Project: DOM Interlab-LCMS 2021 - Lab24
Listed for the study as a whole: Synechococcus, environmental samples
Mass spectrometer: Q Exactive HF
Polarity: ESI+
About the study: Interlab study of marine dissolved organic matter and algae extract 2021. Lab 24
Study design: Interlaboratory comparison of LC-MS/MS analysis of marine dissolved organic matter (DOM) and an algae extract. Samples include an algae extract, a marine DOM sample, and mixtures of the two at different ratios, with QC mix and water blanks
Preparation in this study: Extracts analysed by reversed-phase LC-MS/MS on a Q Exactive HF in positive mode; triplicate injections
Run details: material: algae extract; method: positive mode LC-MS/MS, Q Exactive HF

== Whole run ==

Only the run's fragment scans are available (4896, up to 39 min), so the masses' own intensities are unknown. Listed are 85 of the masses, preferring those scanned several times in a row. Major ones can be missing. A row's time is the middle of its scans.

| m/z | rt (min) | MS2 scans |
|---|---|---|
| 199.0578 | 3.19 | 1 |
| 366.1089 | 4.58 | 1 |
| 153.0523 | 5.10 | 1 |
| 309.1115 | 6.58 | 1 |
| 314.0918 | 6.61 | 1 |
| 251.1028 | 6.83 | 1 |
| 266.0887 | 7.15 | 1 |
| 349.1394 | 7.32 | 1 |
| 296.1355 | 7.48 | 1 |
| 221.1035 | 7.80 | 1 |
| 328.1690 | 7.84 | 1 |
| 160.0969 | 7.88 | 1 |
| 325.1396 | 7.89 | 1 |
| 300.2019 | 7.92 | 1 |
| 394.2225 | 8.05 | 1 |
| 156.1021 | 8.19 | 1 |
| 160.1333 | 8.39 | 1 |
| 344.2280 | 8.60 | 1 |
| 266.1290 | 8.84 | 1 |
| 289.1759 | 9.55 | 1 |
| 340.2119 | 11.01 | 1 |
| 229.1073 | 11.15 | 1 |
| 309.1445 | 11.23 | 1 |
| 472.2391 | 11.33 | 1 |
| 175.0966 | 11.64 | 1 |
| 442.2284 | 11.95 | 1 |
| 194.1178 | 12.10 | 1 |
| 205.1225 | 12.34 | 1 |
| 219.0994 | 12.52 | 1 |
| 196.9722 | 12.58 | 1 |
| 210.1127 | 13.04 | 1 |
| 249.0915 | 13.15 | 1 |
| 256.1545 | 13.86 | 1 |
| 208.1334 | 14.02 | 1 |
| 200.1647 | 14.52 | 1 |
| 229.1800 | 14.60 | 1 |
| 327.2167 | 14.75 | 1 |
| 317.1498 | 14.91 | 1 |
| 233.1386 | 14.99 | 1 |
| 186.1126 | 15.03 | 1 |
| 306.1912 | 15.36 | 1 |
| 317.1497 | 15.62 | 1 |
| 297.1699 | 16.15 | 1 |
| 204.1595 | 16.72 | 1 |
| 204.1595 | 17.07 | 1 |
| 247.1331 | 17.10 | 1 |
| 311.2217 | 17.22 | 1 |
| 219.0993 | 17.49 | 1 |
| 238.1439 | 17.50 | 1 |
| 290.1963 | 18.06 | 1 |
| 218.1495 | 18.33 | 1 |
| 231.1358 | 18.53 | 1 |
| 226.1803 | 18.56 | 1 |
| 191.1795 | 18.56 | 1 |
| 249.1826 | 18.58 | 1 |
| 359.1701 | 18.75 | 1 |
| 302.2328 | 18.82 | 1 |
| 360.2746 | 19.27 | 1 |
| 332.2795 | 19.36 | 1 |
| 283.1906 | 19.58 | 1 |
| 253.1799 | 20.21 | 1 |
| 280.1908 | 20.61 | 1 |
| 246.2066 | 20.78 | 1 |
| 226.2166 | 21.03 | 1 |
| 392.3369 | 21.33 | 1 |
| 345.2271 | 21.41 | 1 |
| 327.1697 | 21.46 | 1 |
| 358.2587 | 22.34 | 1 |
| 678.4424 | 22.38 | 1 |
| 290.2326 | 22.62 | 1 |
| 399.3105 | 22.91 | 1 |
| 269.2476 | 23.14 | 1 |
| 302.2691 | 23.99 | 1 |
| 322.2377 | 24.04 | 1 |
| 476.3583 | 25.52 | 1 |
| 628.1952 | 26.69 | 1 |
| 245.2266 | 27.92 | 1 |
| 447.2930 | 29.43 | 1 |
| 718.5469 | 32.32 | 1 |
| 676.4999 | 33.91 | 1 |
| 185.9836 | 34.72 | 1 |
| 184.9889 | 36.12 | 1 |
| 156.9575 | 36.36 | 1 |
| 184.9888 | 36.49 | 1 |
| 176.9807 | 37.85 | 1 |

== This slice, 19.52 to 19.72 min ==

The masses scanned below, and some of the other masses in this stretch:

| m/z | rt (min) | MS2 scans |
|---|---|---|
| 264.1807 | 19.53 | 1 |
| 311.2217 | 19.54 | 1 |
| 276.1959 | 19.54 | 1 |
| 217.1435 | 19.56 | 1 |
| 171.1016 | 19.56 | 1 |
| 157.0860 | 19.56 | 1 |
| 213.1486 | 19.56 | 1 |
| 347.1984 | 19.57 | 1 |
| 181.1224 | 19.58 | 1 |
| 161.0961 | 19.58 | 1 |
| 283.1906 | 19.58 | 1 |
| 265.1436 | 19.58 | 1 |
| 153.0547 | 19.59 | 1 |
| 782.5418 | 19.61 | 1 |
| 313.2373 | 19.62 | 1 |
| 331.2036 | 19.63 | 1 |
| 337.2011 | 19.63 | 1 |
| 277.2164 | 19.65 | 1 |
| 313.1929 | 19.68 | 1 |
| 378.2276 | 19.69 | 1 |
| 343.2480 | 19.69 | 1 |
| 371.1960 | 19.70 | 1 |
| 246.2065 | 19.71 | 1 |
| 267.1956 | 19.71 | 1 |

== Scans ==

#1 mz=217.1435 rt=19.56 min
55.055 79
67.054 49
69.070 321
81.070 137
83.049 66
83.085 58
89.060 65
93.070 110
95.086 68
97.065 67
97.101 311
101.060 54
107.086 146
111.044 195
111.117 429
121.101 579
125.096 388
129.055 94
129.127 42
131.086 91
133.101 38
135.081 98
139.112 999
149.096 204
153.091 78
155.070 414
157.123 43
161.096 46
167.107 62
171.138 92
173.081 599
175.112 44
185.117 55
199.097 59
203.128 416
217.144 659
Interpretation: [M+H]+ of C11H20O4. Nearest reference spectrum 10-Methoxy-10-oxodecanoic acid, COC(=O)CCCCCCCCC(=O)O; the fit is partial, so an isomer is as likely. Shorthand FA 10:1;O2 methyl ester.
Fragment ions: m/z 55.055 C4H7+; m/z 67.054 C5H7+; m/z 69.070 C5H9+; m/z 81.070 C6H9+; m/z 83.049 C5H7O+; m/z 83.085 C6H11+; m/z 93.070 C7H9+; m/z 95.086 C7H11+; m/z 97.065 C6H9O+; m/z 97.101 C7H13+; m/z 107.086 C8H11+; m/z 111.117 C8H15+; m/z 131.086 C10H11+; m/z 139.112 C9H15O+ (C2H6O3 lost); m/z 149.096 C10H13O+; m/z 167.107 C10H15O2+; m/z 171.138 C10H19O2+ (CH2O2 lost); m/z 185.117 C10H17O3+ (CH4O lost); m/z 203.128 C10H19O4+ (CH2 lost); m/z 217.144 C11H21O4+ (precursor)

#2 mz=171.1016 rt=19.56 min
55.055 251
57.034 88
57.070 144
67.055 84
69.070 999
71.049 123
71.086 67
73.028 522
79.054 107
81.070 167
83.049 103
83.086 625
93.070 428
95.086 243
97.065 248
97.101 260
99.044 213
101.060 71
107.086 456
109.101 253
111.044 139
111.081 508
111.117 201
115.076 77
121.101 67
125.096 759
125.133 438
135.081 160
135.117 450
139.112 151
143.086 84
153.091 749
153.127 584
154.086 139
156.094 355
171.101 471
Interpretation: Ion C9H15O3+, likely [M+H]+ of C9H14O3; structure open. (p = 0.93).
Structure candidates for C9H14O3 [M+H]+, most likely first: 4-hydroxybut-2-enyl 2-methylbut-2-enoate, CC=C(C)C(=O)OCC=CCO, p=0.09; [(Z)-hex-2-enyl] 2-oxopropanoate, CCCC=CCOC(=O)C(C)=O, p=0.04; not listed, p=0.87
Fragment ions: m/z 55.055 C4H7+; m/z 57.034 C3H5O+; m/z 57.070 C4H9+; m/z 67.055 C5H7+; m/z 69.070 C5H9+; m/z 71.049 C4H7O+; m/z 71.086 C5H11+; m/z 73.028 C3H5O2+ (C6H10O lost); m/z 79.054 C6H7+ (C3H8O3 lost); m/z 81.070 C6H9+ (C3H6O3 lost); m/z 83.049 C5H7O+ (C4H8O2 lost); m/z 83.086 C6H11+ (C3H4O3 lost); m/z 93.070 C7H9+ (C2H6O3 lost); m/z 95.086 C7H11+ (C2H4O3 lost); m/z 97.065 C6H9O+ (C3H6O2 lost); m/z 97.101 C7H13+ (C2H2O3 lost); m/z 99.044 C5H7O2+ (C4H8O lost); m/z 101.060 C5H9O2+ (C4H6O lost); m/z 107.086 C8H11+ (CH2O2 + H2O lost); m/z 109.101 C8H13+ (CH2O3 lost); m/z 111.044 C6H7O2+ (C3H8O lost); m/z 111.081 C7H11O+ (C2H4O2 lost); m/z 115.076 C6H11O2+ (C3H4O lost); m/z 125.096 C8H13O+ (CH2O2 lost); m/z 135.081 C9H11O+ (2 H2O lost); m/z 153.091 C9H13O2+ (H2O lost); m/z 171.101 C9H15O3+ (precursor)

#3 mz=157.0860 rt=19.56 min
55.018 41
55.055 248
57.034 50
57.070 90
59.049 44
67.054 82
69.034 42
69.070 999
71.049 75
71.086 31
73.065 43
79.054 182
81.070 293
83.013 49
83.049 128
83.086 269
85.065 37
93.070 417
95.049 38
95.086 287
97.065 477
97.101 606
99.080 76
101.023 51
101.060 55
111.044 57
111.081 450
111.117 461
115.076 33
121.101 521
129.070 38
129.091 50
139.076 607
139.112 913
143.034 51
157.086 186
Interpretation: Ion C8H13O3+, likely [M+H]+ of C8H12O3; structure open. (p = 0.76).
Fragment ions: m/z 55.018 C3H3O+; m/z 55.055 C4H7+; m/z 57.034 C3H5O+; m/z 57.070 C4H9+; m/z 59.049 C3H7O+ (C5H6O2 lost); m/z 67.054 C5H7+ (C3H6O3 lost); m/z 69.034 C4H5O+ (C4H8O2 lost); m/z 69.070 C5H9+ (C3H4O3 lost); m/z 71.049 C4H7O+ (C4H6O2 lost); m/z 73.065 C4H9O+ (C4H4O2 lost); m/z 79.054 C6H7+ (C2H6O3 lost); m/z 81.070 C6H9+ (C2H4O3 lost); m/z 83.013 C4H3O2+ (C4H10O lost); m/z 83.049 C5H7O+ (C3H6O2 lost); m/z 83.086 C6H11+ (C2H2O3 lost); m/z 93.070 C7H9+ (CH2O2 + H2O lost); m/z 95.086 C7H11+ (CH2O3 lost); m/z 97.065 C6H9O+ (C2H4O2 lost); m/z 99.080 C6H11O+ (C2H2O2 lost); m/z 101.023 C4H5O3+ (C4H8 lost); m/z 101.060 C5H9O2+ (C3H4O lost); m/z 111.044 C6H7O2+ (C2H6O lost); m/z 111.081 C7H11O+ (CH2O2 lost); m/z 129.091 C7H13O2+ (CO lost); m/z 139.076 C8H11O2+ (H2O lost); m/z 157.086 C8H13O3+ (precursor)

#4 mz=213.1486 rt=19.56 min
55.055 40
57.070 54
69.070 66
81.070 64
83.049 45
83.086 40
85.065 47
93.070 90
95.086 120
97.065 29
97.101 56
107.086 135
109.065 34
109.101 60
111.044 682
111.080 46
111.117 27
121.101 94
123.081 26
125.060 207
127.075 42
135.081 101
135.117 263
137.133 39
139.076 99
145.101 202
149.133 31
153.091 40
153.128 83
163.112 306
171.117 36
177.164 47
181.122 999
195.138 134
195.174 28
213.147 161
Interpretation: Composition C12H21O3+; not identified further. (p = 1.00).
Fragment ions: m/z 55.055 C4H7+; m/z 57.070 C4H9+; m/z 69.070 C5H9+; m/z 81.070 C6H9+; m/z 83.049 C5H7O+; m/z 85.065 C5H9O+; m/z 93.070 C7H9+; m/z 95.086 C7H11+; m/z 97.101 C7H13+; m/z 107.086 C8H11+; m/z 109.101 C8H13+; m/z 111.044 C6H7O2+; m/z 111.080 C7H11O+; m/z 125.060 C7H9O2+ (C5H12O lost); m/z 127.075 C7H11O2+ (C5H10O lost); m/z 135.081 C9H11O+; m/z 135.117 C10H15+ (C2H6O3 lost); m/z 139.076 C8H11O2+ (C4H10O lost); m/z 145.101 C11H13+; m/z 153.128 C10H17O+ (C2H4O2 lost); m/z 163.112 C11H15O+; m/z 181.122 C11H17O2+ (CH4O lost); m/z 195.138 C12H19O2+ (H2O lost); m/z 213.147 C12H21O3+ (precursor)

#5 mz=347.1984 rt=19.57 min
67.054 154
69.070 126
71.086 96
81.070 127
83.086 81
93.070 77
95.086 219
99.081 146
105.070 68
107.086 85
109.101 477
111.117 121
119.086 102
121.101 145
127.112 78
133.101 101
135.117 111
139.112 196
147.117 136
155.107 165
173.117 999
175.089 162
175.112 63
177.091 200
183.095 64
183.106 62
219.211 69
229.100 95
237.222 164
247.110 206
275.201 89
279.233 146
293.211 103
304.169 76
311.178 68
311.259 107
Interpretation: By mass alone: 173.117 C9H17O3+, 155.107 C9H15O2+, 147.117 C11H15+, 139.112 C9H15O+, 135.117 C10H15+, 133.101 C10H13+, 127.112 C8H15O+, 119.086 C9H11+, 111.117 C8H15+, 109.101 C8H13+, 107.086 C8H11+, 105.070 C8H9+, 99.081 C6H11O+, 95.086 C7H11+, 93.070 C7H9+, 83.086 C6H11+, 81.070 C6H9+, 71.086 C5H11+, 69.070 C5H9+, 67.054 C5H7+. Formula candidates: C17H32O5P+ 0.34; C19H32KO3+ 0.13. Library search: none.

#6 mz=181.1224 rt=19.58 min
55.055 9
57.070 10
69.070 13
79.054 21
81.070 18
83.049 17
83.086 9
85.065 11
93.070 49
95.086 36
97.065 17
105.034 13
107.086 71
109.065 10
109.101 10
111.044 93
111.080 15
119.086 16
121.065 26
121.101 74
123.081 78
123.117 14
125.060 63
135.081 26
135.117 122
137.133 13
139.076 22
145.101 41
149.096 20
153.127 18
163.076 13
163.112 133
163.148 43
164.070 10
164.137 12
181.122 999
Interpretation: Composition C11H17O2+; not identified further. (p = 1.00).
Fragment ions: m/z 55.055 C4H7+; m/z 57.070 C4H9+; m/z 69.070 C5H9+; m/z 79.054 C6H7+; m/z 81.070 C6H9+; m/z 83.049 C5H7O+ (C6H10O lost); m/z 83.086 C6H11+ (C5H6O2 lost); m/z 85.065 C5H9O+ (C6H8O lost); m/z 93.070 C7H9+ (C4H8O2 lost); m/z 95.086 C7H11+ (C4H6O2 lost); m/z 97.065 C6H9O+ (C5H8O lost); m/z 107.086 C8H11+ (C3H6O2 lost); m/z 109.065 C7H9O+ (C4H8O lost); m/z 109.101 C8H13+ (C3H4O2 lost); m/z 111.044 C6H7O2+ (C5H10 lost); m/z 111.080 C7H11O+ (C4H6O lost); m/z 119.086 C9H11+ (C2H6O2 lost); m/z 121.065 C8H9O+ (C3H8O lost); m/z 123.081 C8H11O+ (C3H6O lost); m/z 123.117 C9H15+ (C2H2O2 lost); m/z 125.060 C7H9O2+ (C4H8 lost); m/z 135.081 C9H11O+ (C2H6O lost); m/z 135.117 C10H15+ (CH2O2 lost); m/z 137.133 C10H17+ (CO2 lost); m/z 139.076 C8H11O2+ (C3H6 lost); m/z 145.101 C11H13+ (2 H2O lost); m/z 149.096 C10H13O+ (CH4O lost); m/z 153.127 C10H17O+ (CO lost); m/z 163.112 C11H15O+ (H2O lost); m/z 181.122 C11H17O2+ (precursor)

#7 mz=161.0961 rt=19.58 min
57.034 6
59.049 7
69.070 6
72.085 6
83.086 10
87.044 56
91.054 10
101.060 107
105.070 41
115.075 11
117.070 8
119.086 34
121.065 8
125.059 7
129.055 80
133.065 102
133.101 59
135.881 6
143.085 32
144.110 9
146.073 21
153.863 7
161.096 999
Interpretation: Composition C11H13O+; not identified further. (p = 0.94).
Fragment ions: m/z 57.034 C3H5O+; m/z 59.049 C3H7O+; m/z 69.070 C5H9+ (C6H4O lost); m/z 91.054 C7H7+ (C4H6O lost); m/z 105.070 C8H9+ (C3H4O lost); m/z 117.070 C9H9+ (C2H4O lost); m/z 119.086 C9H11+ (C2H2O lost); m/z 121.065 C8H9O+ (C3H4 lost); m/z 133.065 C9H9O+ (C2H4 lost); m/z 133.101 C10H13+ (CO lost); m/z 143.085 C11H11+ (H2O lost); m/z 146.073 C10H10O+•; m/z 161.096 C11H13O+ (precursor)

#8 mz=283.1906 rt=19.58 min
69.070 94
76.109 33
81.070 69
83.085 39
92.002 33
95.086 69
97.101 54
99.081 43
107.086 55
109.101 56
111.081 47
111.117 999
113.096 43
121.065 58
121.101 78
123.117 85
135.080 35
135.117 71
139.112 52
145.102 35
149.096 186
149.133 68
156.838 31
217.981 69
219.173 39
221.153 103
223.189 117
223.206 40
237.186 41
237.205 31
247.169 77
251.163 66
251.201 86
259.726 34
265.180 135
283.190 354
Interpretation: Ion C16H27O4+, likely [M+H]+ of C16H26O4; structure open. (p = 0.81).
Fragment ions: m/z 69.070 C5H9+; m/z 81.070 C6H9+; m/z 95.086 C7H11+; m/z 97.101 C7H13+; m/z 99.081 C6H11O+; m/z 107.086 C8H11+; m/z 109.101 C8H13+; m/z 111.081 C7H11O+; m/z 111.117 C8H15+; m/z 113.096 C7H13O+; m/z 121.065 C8H9O+; m/z 123.117 C9H15+; m/z 135.117 C10H15+; m/z 139.112 C9H15O+; m/z 149.096 C10H13O+; m/z 149.133 C11H17+; m/z 221.153 C14H21O2+ (C2H6O2 lost); m/z 237.186 C15H25O2+ (CH2O2 lost); m/z 247.169 C16H23O2+ (2 H2O lost); m/z 265.180 C16H25O3+ (H2O lost); m/z 283.190 C16H27O4+ (precursor)

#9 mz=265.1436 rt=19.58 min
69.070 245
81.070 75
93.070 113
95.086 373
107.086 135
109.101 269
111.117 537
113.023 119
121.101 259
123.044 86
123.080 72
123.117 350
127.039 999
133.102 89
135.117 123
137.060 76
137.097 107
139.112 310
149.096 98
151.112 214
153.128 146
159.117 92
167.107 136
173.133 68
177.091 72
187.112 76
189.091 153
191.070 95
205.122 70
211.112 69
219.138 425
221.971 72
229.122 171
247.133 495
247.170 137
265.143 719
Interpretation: Composition C15H21O4+; not identified further. (p = 1.00).
Fragment ions: m/z 69.070 C5H9+; m/z 81.070 C6H9+; m/z 93.070 C7H9+; m/z 95.086 C7H11+; m/z 107.086 C8H11+; m/z 109.101 C8H13+; m/z 111.117 C8H15+; m/z 113.023 C5H5O3+; m/z 123.044 C7H7O2+; m/z 123.080 C8H11O+; m/z 123.117 C9H15+; m/z 127.039 C6H7O3+; m/z 133.102 C10H13+; m/z 135.117 C10H15+; m/z 137.060 C8H9O2+; m/z 137.097 C9H13O+; m/z 139.112 C9H15O+; m/z 149.096 C10H13O+; m/z 151.112 C10H15O+; m/z 153.128 C10H17O+; m/z 159.117 C12H15+; m/z 167.107 C10H15O2+ (C5H6O2 lost); m/z 173.133 C13H17+ (C2H4O4 lost); m/z 177.091 C11H13O2+ (C4H8O2 lost); m/z 187.112 C13H15O+ (C2H6O3 lost); m/z 189.091 C12H13O2+ (C3H8O2 lost); m/z 191.070 C11H11O3+ (C4H10O lost); m/z 205.122 C13H17O2+ (C2H4O2 lost); m/z 211.112 C15H15O+ (3 H2O lost); m/z 219.138 C14H19O2+ (CH2O2 lost); m/z 229.122 C15H17O2+ (2 H2O lost); m/z 247.133 C15H19O3+ (H2O lost); m/z 265.143 C15H21O4+ (precursor)

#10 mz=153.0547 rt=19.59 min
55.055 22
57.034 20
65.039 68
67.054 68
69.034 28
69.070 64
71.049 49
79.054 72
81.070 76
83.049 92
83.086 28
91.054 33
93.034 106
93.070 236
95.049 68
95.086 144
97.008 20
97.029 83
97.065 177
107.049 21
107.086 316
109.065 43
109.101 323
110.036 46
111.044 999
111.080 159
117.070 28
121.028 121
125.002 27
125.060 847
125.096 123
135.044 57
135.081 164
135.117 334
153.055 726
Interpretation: Ion C8H9O3+, likely [M+H]+ of C8H8O3; structure open. (p = 0.75).
Fragment ions: m/z 65.039 C5H5+ (C3H4O3 lost); m/z 67.054 C5H7+ (C3H2O3 lost); m/z 69.070 C5H9+ (C3O3 lost); m/z 71.049 C4H7O+ (C4H2O2 lost); m/z 79.054 C6H7+ (C2H2O3 lost); m/z 81.070 C6H9+ (C2O3 lost); m/z 83.049 C5H7O+ (C3H2O2 lost); m/z 93.034 C6H5O+ (C2H4O2 lost); m/z 95.049 C6H7O+ (C2H2O2 lost); m/z 97.029 C5H5O2+ (C3H4O lost); m/z 97.065 C6H9O+ (C2O2 lost); m/z 109.065 C7H9O+ (CO2 lost); m/z 111.044 C6H7O2+ (C2H2O lost); m/z 121.028 C7H5O2+ (CH4O lost); m/z 125.060 C7H9O2+ (CO lost); m/z 135.044 C8H7O2+ (H2O lost); m/z 153.055 C8H9O3+ (precursor)

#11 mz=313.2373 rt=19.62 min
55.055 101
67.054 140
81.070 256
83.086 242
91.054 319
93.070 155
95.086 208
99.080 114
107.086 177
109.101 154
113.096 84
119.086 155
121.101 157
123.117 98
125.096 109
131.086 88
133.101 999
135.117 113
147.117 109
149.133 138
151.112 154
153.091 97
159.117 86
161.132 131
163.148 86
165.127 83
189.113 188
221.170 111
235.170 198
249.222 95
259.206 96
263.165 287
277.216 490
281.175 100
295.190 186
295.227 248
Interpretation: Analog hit: FA 18:2;O3 | [M+H-H2O]+ | delta +2.0157 | +H2. That gives C18H33O4+. Treat the relationship as a lead only.
Fragment ions: m/z 55.055 C4H7+; m/z 67.054 C5H7+; m/z 81.070 C6H9+; m/z 83.086 C6H11+; m/z 91.054 C7H7+; m/z 93.070 C7H9+; m/z 95.086 C7H11+; m/z 99.080 C6H11O+; m/z 107.086 C8H11+; m/z 109.101 C8H13+; m/z 113.096 C7H13O+; m/z 119.086 C9H11+; m/z 123.117 C9H15+; m/z 125.096 C8H13O+; m/z 131.086 C10H11+; m/z 133.101 C10H13+; m/z 135.117 C10H15+; m/z 147.117 C11H15+; m/z 149.133 C11H17+; m/z 151.112 C10H15O+; m/z 159.117 C12H15+; m/z 161.132 C12H17+; m/z 163.148 C12H19+; m/z 165.127 C11H17O+; m/z 235.170 C15H23O2+; m/z 259.206 C18H27O+ (3 H2O lost); m/z 277.216 C18H29O2+ (2 H2O lost); m/z 295.227 C18H31O3+ (H2O lost)

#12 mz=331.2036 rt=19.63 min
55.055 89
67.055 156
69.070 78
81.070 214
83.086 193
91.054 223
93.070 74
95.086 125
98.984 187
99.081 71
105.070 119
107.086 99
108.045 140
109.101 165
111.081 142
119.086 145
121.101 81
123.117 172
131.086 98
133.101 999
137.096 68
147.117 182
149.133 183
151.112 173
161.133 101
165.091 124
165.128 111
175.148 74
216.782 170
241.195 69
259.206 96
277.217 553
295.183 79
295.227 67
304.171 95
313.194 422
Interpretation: Mass differences fit H2O to 313.194. By mass alone: 165.128 C11H17O+, 165.091 C10H13O2+, 161.133 C12H17+, 151.112 C10H15O+, 149.133 C11H17+, 147.117 C11H15+, 137.096 C9H13O+, 133.101 C10H13+, 131.086 C10H11+, 123.117 C9H15+, 119.086 C9H11+, 111.081 C7H11O+, 109.101 C8H13+, 108.045 C6H6NO+, 107.086 C8H11+, 105.070 C8H9+, 99.081 C6H11O+, 95.086 C7H11+, 93.070 C7H9+, 91.054 C7H7+, 83.086 C6H11+, 81.070 C6H9+, 69.070 C5H9+, 67.055 C5H7+, 55.055 C4H7+. Possible markers: 91.054 (benzyl or tropylium). Formula candidates: C19H32KO2+ 0.13. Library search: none.

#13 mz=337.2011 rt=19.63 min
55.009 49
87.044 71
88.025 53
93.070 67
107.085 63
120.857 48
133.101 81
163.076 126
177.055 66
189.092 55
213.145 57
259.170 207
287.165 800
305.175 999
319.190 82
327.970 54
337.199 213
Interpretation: Composition C19H29O5+; not identified further. (p = 0.99).
Fragment ions: m/z 87.044 C4H7O2+; m/z 93.070 C7H9+; m/z 107.085 C8H11+; m/z 133.101 C10H13+; m/z 163.076 C10H11O2+; m/z 177.055 C10H9O3+; m/z 189.092 C12H13O2+; m/z 259.170 C17H23O2+ (C2H6O3 lost); m/z 287.165 C18H23O3+; m/z 305.175 C18H25O4+ (CH4O lost); m/z 319.190 C19H27O4+ (H2O lost); m/z 337.199 C19H29O5+ (precursor)

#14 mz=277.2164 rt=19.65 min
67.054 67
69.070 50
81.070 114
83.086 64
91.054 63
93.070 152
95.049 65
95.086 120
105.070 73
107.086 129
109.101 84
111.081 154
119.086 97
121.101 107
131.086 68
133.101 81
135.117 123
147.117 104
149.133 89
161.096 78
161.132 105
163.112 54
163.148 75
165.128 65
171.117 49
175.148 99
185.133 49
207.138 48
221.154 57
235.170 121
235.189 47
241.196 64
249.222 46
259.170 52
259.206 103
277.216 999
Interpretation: Composition C18H29O2+; not identified further. (p = 1.00).
Fragment ions: m/z 67.054 C5H7+; m/z 69.070 C5H9+; m/z 81.070 C6H9+; m/z 83.086 C6H11+; m/z 91.054 C7H7+; m/z 93.070 C7H9+; m/z 95.049 C6H7O+; m/z 95.086 C7H11+; m/z 105.070 C8H9+; m/z 107.086 C8H11+; m/z 109.101 C8H13+; m/z 111.081 C7H11O+; m/z 119.086 C9H11+; m/z 131.086 C10H11+; m/z 133.101 C10H13+; m/z 135.117 C10H15+; m/z 147.117 C11H15+; m/z 149.133 C11H17+; m/z 161.096 C11H13O+; m/z 161.132 C12H17+; m/z 163.112 C11H15O+; m/z 163.148 C12H19+; m/z 165.128 C11H17O+; m/z 175.148 C13H19+; m/z 207.138 C13H19O2+ (C5H10 lost); m/z 221.154 C14H21O2+ (C4H8 lost); m/z 235.170 C15H23O2+ (C3H6 lost); m/z 241.196 C18H25+ (2 H2O lost); m/z 249.222 C17H29O+ (CO lost); m/z 259.206 C18H27O+ (H2O lost); m/z 277.216 C18H29O2+ (precursor)

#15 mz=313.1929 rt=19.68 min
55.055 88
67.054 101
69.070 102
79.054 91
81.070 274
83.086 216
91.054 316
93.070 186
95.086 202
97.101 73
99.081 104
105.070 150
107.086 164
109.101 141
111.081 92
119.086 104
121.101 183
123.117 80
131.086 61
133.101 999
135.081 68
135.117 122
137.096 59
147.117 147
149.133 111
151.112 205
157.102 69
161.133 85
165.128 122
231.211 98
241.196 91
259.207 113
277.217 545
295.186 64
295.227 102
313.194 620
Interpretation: Mass differences fit HCl to 277.217. By mass alone: 165.128 C11H17O+, 161.133 C12H17+, 157.102 C12H13+, 151.112 C10H15O+, 149.133 C11H17+, 147.117 C11H15+, 137.096 C9H13O+, 135.117 C10H15+, 135.081 C9H11O+, 133.101 C10H13+, 131.086 C10H11+, 123.117 C9H15+, 119.086 C9H11+, 111.081 C7H11O+, 109.101 C8H13+, 107.086 C8H11+, 105.070 C8H9+, 99.081 C6H11O+, 97.101 C7H13+, 95.086 C7H11+, 93.070 C7H9+, 91.054 C7H7+, 83.086 C6H11+, 81.070 C6H9+, 79.054 C6H7+, 69.070 C5H9+, 67.054 C5H7+, 55.055 C4H7+. Possible markers: 91.054 (benzyl or tropylium). No confident formula. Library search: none.

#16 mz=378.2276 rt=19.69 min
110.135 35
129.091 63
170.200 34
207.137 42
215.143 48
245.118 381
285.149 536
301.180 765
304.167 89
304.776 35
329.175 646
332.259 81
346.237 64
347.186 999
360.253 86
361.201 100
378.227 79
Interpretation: Composition C21H32NO5+; not identified further. (p = 0.99).
Fragment ions: m/z 129.091 C7H13O2+; m/z 207.137 C13H19O2+; m/z 215.143 C15H19O+; m/z 245.118 C15H17O3+; m/z 285.149 C18H21O3+; m/z 301.180 C19H25O3+ (C2H7NO2 lost); m/z 329.175 C20H25O4+; m/z 347.186 C20H27O5+ (CH5N lost); m/z 361.201 C21H29O5+ (NH3 lost); m/z 378.227 C21H32NO5+ (precursor)

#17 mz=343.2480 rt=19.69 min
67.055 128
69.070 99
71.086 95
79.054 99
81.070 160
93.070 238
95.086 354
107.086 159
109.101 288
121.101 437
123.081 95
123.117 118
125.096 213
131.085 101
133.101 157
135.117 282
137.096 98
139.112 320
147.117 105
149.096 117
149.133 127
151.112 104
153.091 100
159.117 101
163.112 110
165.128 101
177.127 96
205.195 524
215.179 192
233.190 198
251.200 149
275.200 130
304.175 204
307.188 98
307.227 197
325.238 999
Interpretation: Ion C19H35O5+, likely [M+H]+ of C19H34O5; structure open. (p = 0.83).
Fragment ions: m/z 67.055 C5H7+; m/z 69.070 C5H9+; m/z 71.086 C5H11+; m/z 79.054 C6H7+; m/z 81.070 C6H9+; m/z 93.070 C7H9+; m/z 95.086 C7H11+; m/z 107.086 C8H11+; m/z 109.101 C8H13+; m/z 123.081 C8H11O+; m/z 123.117 C9H15+; m/z 125.096 C8H13O+; m/z 131.085 C10H11+; m/z 133.101 C10H13+; m/z 135.117 C10H15+; m/z 137.096 C9H13O+; m/z 139.112 C9H15O+; m/z 147.117 C11H15+; m/z 149.096 C10H13O+; m/z 149.133 C11H17+; m/z 151.112 C10H15O+; m/z 153.091 C9H13O2+; m/z 159.117 C12H15+; m/z 163.112 C11H15O+; m/z 165.128 C11H17O+; m/z 177.127 C12H17O+; m/z 205.195 C15H25+; m/z 215.179 C16H23+; m/z 233.190 C16H25O+; m/z 275.200 C18H27O2+; m/z 307.227 C19H31O3+ (2 H2O lost); m/z 325.238 C19H33O4+ (H2O lost)

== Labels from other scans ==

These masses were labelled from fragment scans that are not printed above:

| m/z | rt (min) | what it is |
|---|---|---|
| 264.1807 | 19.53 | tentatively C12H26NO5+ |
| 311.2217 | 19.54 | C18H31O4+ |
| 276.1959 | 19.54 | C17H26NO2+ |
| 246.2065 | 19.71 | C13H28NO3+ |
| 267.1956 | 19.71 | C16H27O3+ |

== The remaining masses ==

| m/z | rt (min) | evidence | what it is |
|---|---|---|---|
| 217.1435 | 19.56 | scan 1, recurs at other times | tentatively 10-Methoxy-10-oxodecanoic acid or an isomer, C11H20O4 [M+H]+, usually a lab contaminant (perhaps background, or a peak's tail) |
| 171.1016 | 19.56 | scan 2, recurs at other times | probably C9H14O3 [M+H]+ (perhaps background, or a peak's tail) |
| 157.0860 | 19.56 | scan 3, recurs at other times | probably C8H12O3 [M+H]+ (perhaps background, or a peak's tail) |
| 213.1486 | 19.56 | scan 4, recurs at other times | C12H21O3+ (perhaps background, or a peak's tail) |
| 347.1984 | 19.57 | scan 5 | unknown |
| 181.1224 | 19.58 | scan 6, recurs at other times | C11H17O2+ (perhaps background, or a peak's tail) |
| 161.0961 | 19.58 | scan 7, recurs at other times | C11H13O+ (perhaps background, or a peak's tail) |
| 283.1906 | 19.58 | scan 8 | probably C16H26O4 [M+H]+ |
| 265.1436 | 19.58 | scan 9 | C15H21O4+ |
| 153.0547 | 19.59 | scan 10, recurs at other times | probably C8H8O3 [M+H]+ (perhaps background, or a peak's tail) |
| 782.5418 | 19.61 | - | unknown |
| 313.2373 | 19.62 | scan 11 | C18H33O4+ |
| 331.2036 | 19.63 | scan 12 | unknown |
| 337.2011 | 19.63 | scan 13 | C19H29O5+ |
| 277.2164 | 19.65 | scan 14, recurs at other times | C18H29O2+ (perhaps background, or a peak's tail) |
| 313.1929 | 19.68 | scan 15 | unknown |
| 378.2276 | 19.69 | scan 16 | C21H32NO5+ |
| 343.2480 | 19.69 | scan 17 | probably C19H34O5 [M+H]+ |
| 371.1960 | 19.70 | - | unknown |